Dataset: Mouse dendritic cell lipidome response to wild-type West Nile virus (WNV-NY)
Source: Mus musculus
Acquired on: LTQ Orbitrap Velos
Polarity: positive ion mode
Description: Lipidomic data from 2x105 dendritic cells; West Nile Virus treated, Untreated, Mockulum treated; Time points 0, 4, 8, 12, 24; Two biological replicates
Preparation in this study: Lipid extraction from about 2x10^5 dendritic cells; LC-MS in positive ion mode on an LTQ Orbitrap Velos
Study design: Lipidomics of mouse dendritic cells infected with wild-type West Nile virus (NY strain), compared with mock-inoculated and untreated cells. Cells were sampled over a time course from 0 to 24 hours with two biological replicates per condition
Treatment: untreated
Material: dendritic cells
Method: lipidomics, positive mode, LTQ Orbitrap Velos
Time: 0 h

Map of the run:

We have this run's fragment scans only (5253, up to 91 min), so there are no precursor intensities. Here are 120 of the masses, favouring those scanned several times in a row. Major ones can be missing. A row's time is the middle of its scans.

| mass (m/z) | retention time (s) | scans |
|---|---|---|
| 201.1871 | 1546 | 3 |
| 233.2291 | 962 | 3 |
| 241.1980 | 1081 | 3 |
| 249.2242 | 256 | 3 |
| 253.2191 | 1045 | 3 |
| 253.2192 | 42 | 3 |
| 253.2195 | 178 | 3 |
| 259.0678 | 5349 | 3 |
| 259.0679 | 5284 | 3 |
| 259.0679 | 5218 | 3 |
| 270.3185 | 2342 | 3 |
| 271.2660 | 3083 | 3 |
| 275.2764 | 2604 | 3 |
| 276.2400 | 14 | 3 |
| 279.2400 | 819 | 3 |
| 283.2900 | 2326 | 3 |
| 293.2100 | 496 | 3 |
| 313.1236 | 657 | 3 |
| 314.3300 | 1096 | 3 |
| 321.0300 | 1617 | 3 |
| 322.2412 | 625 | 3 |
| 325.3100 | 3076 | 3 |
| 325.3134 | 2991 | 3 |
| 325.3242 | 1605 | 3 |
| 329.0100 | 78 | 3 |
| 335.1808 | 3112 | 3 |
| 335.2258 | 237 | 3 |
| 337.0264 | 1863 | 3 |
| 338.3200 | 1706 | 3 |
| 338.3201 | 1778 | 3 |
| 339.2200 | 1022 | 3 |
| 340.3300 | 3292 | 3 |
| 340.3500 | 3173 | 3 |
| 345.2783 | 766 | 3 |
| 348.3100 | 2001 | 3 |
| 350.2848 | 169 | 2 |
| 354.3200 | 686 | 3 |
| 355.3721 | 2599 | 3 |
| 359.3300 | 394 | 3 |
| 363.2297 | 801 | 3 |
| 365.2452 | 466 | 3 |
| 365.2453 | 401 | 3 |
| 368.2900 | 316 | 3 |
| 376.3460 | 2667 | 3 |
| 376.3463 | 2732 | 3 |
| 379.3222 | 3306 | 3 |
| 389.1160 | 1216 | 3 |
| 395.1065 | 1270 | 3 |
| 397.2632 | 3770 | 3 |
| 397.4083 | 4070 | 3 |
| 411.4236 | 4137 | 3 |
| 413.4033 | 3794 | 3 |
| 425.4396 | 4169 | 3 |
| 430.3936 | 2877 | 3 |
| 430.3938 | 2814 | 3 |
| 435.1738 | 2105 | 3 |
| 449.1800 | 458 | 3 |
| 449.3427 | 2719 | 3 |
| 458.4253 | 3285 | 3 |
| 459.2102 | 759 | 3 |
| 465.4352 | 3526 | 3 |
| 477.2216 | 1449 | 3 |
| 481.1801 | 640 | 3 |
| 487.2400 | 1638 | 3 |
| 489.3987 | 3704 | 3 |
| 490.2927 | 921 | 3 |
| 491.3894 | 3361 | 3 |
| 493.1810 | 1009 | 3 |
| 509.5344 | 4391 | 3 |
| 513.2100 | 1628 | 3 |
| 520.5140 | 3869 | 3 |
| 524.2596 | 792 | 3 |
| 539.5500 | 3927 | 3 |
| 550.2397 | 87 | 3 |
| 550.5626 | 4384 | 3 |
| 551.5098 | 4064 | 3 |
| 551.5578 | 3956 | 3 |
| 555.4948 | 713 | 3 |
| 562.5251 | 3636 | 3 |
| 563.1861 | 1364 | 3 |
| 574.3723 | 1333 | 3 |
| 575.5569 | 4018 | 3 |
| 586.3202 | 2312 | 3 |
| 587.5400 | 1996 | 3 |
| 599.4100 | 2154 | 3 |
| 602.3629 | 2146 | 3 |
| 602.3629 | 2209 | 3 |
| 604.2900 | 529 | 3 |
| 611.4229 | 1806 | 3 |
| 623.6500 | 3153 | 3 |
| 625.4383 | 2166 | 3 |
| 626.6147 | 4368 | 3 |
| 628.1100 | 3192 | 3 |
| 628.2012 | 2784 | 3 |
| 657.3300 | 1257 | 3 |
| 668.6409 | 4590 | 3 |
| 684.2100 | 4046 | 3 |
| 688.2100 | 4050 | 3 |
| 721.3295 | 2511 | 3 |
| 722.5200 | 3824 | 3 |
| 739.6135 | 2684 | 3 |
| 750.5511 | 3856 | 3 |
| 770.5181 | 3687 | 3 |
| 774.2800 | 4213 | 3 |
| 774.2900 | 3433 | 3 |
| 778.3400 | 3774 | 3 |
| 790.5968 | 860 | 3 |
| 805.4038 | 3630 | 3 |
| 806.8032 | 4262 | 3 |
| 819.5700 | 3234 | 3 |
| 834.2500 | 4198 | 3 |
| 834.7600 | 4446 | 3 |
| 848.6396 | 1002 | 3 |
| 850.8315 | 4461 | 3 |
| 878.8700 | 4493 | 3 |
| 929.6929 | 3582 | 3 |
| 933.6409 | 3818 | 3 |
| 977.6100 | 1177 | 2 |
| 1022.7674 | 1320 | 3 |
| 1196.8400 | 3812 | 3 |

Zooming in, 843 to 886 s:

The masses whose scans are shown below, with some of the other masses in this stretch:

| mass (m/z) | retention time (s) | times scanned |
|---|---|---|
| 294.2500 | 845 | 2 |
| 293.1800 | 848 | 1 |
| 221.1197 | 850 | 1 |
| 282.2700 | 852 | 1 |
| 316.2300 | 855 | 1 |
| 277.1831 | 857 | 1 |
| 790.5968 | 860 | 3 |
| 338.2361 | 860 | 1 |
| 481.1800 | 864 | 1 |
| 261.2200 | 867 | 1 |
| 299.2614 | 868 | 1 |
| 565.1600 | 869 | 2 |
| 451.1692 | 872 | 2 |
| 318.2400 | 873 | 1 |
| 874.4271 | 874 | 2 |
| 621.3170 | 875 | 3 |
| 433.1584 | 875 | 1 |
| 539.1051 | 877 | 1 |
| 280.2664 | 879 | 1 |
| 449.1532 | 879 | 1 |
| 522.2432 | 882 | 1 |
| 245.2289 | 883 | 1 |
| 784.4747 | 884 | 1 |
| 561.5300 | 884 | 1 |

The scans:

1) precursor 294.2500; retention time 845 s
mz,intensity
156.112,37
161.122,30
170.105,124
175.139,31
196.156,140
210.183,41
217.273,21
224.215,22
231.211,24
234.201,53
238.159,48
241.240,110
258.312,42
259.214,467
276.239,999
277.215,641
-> Precursor loses H2O to 276.239, H2O + NH3 to 259.214. No confident formula. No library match.

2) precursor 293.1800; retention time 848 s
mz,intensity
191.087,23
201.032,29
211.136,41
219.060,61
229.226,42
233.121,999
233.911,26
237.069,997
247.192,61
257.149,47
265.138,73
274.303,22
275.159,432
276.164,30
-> Best ion formula, uncertain: C17H25O4+. A better scan would help confirm this. Much of the strong signal is not assigned to this ion.

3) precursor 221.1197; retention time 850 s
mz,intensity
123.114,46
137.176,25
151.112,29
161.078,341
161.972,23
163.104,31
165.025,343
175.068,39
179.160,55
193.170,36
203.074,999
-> Best ion formula, uncertain: C13H17O3+. This ion alone may not settle the call. Much of the strong signal is not assigned to this ion.

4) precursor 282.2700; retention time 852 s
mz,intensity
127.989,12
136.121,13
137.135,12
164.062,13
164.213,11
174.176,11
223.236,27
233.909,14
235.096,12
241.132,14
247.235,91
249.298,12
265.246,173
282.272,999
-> Precursor loses NH3 to 265.246. No confident formula. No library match.

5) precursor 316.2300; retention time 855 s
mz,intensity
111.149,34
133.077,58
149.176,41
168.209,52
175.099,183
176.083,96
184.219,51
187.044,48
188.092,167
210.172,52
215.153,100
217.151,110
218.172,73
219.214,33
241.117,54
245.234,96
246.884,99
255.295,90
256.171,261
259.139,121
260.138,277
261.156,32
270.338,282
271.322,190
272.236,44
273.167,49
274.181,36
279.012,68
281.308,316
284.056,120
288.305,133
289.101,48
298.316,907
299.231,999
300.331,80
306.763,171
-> Best ion formula, uncertain: C20H30NO2+. Much of the strong signal is not assigned to this ion.

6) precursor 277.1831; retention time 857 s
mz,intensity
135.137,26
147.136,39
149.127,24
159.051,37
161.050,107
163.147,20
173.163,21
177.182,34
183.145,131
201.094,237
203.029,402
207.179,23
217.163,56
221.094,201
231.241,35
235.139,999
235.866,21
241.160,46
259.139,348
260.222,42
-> Best ion formula, uncertain: C17H25O3+. A better scan would help confirm this. Much of the strong signal is not assigned to this ion.

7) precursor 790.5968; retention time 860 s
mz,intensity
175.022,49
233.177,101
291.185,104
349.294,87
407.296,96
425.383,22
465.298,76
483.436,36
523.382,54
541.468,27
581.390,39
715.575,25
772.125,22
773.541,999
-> Ion formula C39H84NO14+; adduct and structure open. A better scan would help confirm this. Much of the strong signal is not assigned to this ion.

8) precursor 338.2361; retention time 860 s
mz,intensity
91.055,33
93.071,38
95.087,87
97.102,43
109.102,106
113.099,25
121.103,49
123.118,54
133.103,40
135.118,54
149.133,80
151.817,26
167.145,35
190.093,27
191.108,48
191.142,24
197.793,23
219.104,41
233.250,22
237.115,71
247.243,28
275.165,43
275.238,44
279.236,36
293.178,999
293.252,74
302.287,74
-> Best ion formula, uncertain: C19H32NO4+.
Peak formulas, by exact mass: m/z 95.087 C7H11+; m/z 97.102 C7H13+; m/z 109.102 C8H13+; m/z 121.103 C9H13+; m/z 123.118 C9H15+; m/z 135.118 C10H15+; m/z 149.133 C11H17+ (loss of C8H15NO4); m/z 191.108 C12H15O2+ (loss of C7H17NO2); m/z 237.115 C13H17O4+ (loss of C6H15N); m/z 293.178 C17H25O4+ (loss of C2H7N)

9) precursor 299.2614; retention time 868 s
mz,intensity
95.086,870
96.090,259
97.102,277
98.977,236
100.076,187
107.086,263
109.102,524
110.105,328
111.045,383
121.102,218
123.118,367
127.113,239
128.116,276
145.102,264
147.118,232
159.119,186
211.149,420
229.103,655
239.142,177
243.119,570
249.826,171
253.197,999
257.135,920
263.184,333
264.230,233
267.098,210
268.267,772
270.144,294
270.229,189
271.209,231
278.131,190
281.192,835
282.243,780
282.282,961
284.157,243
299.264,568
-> Fragments with one fitting formula: 109.102 C8H13+, 97.102 C7H13+, 95.086 C7H11+. No confident formula. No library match.

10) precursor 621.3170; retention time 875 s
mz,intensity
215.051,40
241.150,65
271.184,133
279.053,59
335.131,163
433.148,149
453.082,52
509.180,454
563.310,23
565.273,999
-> Ion formula C33H51O7P2+; adduct and structure open. A better scan would help confirm this. Much of the strong signal is not assigned to this ion.

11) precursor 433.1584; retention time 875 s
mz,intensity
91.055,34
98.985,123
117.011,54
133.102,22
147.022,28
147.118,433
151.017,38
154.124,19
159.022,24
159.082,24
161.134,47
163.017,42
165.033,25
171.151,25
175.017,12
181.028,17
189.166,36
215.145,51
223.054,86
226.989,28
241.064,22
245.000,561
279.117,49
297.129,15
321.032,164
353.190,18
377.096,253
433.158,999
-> Precursor loses C4H8 to 377.096. Fragments with one fitting formula: 161.134 C12H17+, 147.118 C11H15+, 91.055 C7H7+. No confident formula. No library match.

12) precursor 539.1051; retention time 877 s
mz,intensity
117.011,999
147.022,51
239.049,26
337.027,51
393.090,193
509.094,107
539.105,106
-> Precursor loses CH2O to 509.094. Candidate ion formulas, none certain: C16H28O18P+ 0.16. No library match.

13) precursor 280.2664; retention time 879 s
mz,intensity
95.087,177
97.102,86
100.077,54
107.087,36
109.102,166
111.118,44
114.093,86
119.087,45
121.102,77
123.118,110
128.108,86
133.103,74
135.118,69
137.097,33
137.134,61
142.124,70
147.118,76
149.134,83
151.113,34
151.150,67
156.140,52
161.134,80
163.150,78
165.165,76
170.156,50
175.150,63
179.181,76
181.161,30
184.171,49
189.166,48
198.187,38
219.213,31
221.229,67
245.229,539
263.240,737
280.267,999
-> Probably FA 18:2 amide, C18H33NO, as [M+H]+.
Peak formulas, by exact mass: m/z 95.087 C7H11+ (loss of C11H23NO); m/z 97.102 C7H13+ (loss of C11H21NO); m/z 100.077 C5H10NO+ (loss of C13H24); m/z 107.087 C8H11+ (loss of C10H23NO); m/z 109.102 C8H13+ (loss of C10H21NO); m/z 111.118 C8H15+ (loss of C10H19NO); m/z 114.093 C6H12NO+ (loss of C12H22); m/z 119.087 C9H11+; m/z 121.102 C9H13+ (loss of C9H21NO); m/z 123.118 C9H15+ (loss of C9H19NO); m/z 128.108 C7H14NO+ (loss of C11H20); m/z 133.103 C10H13+; m/z 135.118 C10H15+ (loss of C8H19NO); m/z 137.097 C9H13O+ (loss of C9H21N); m/z 137.134 C10H17+ (loss of C8H17NO); m/z 142.124 C8H16NO+ (loss of C10H18); m/z 147.118 C11H15+; m/z 149.134 C11H17+ (loss of C7H17NO); m/z 151.113 C10H15O+ (loss of C8H19N); m/z 151.150 C11H19+ (loss of C7H15NO); m/z 156.140 C9H18NO+ (loss of C9H16); m/z 163.150 C12H19+ (loss of C6H15NO); m/z 165.165 C12H21+ (loss of C6H13NO); m/z 170.156 C10H20NO+ (loss of C8H14); m/z 179.181 C13H23+ (loss of C5H11NO); m/z 181.161 C12H21O+ (loss of C6H13N); m/z 184.171 C11H22NO+ (loss of C7H12); m/z 198.187 C12H24NO+ (loss of C6H10); m/z 219.213 C16H27+ (loss of C2H7NO); m/z 221.229 C16H29+ (loss of C2H5NO); m/z 245.229 C18H29+ (loss of H2O + NH3); m/z 263.240 C18H31O+ (loss of NH3); m/z 280.267 C18H34NO+ precursor

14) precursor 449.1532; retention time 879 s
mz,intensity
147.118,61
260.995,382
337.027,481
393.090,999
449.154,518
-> Precursor loses C4H8 to 393.090. Fragments with one fitting formula: 147.118 C11H15+. Candidate ion formulas, none certain: C20H25N4O6S+ 0.17. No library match.

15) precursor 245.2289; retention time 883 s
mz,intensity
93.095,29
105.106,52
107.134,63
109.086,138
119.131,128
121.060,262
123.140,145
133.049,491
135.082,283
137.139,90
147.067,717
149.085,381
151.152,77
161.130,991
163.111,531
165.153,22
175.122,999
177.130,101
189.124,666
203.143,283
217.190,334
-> Best ion formula, uncertain: C18H29+. A better scan would help confirm this. Much of the strong signal is not assigned to this ion.

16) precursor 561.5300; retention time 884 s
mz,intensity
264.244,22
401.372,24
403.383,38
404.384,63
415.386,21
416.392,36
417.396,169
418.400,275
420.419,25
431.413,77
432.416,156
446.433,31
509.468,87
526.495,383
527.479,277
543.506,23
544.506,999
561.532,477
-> Precursor loses NH3 to 544.506, H2O + NH3 to 526.495. No confident formula. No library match.

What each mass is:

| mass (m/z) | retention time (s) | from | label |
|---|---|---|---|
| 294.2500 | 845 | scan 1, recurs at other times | no label (perhaps background, or a peak's tail) |
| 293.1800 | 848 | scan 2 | tentatively C17H25O4+ (the spectrum may be mixed) |
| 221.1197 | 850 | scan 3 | tentatively C13H17O3+ (the spectrum may be mixed) |
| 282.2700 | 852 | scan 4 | no label |
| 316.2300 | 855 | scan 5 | tentatively C20H30NO2+ (the spectrum may be mixed) |
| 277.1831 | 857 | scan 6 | tentatively C17H25O3+ (the spectrum may be mixed) |
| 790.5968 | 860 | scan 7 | probably C39H84NO14+ (the spectrum may be mixed) |
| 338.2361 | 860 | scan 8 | tentatively C19H32NO4+ |
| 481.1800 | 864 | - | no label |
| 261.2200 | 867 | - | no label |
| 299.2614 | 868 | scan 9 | no label |
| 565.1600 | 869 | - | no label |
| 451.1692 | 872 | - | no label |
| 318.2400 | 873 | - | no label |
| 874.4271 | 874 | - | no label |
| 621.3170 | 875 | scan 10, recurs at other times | probably C33H51O7P2+ (the spectrum may be mixed) (perhaps background, or a peak's tail) |
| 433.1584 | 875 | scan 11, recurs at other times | no label (perhaps background, or a peak's tail) |
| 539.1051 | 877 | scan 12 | no label |
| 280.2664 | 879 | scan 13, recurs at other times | likely FA 18:2 amide, C18H33NO [M+H]+ (perhaps background, or a peak's tail) |
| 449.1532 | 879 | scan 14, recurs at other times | no label (perhaps background, or a peak's tail) |
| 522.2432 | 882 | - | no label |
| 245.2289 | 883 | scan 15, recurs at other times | tentatively C18H29+ (the spectrum may be mixed) (perhaps background, or a peak's tail) |
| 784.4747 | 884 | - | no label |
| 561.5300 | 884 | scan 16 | no label |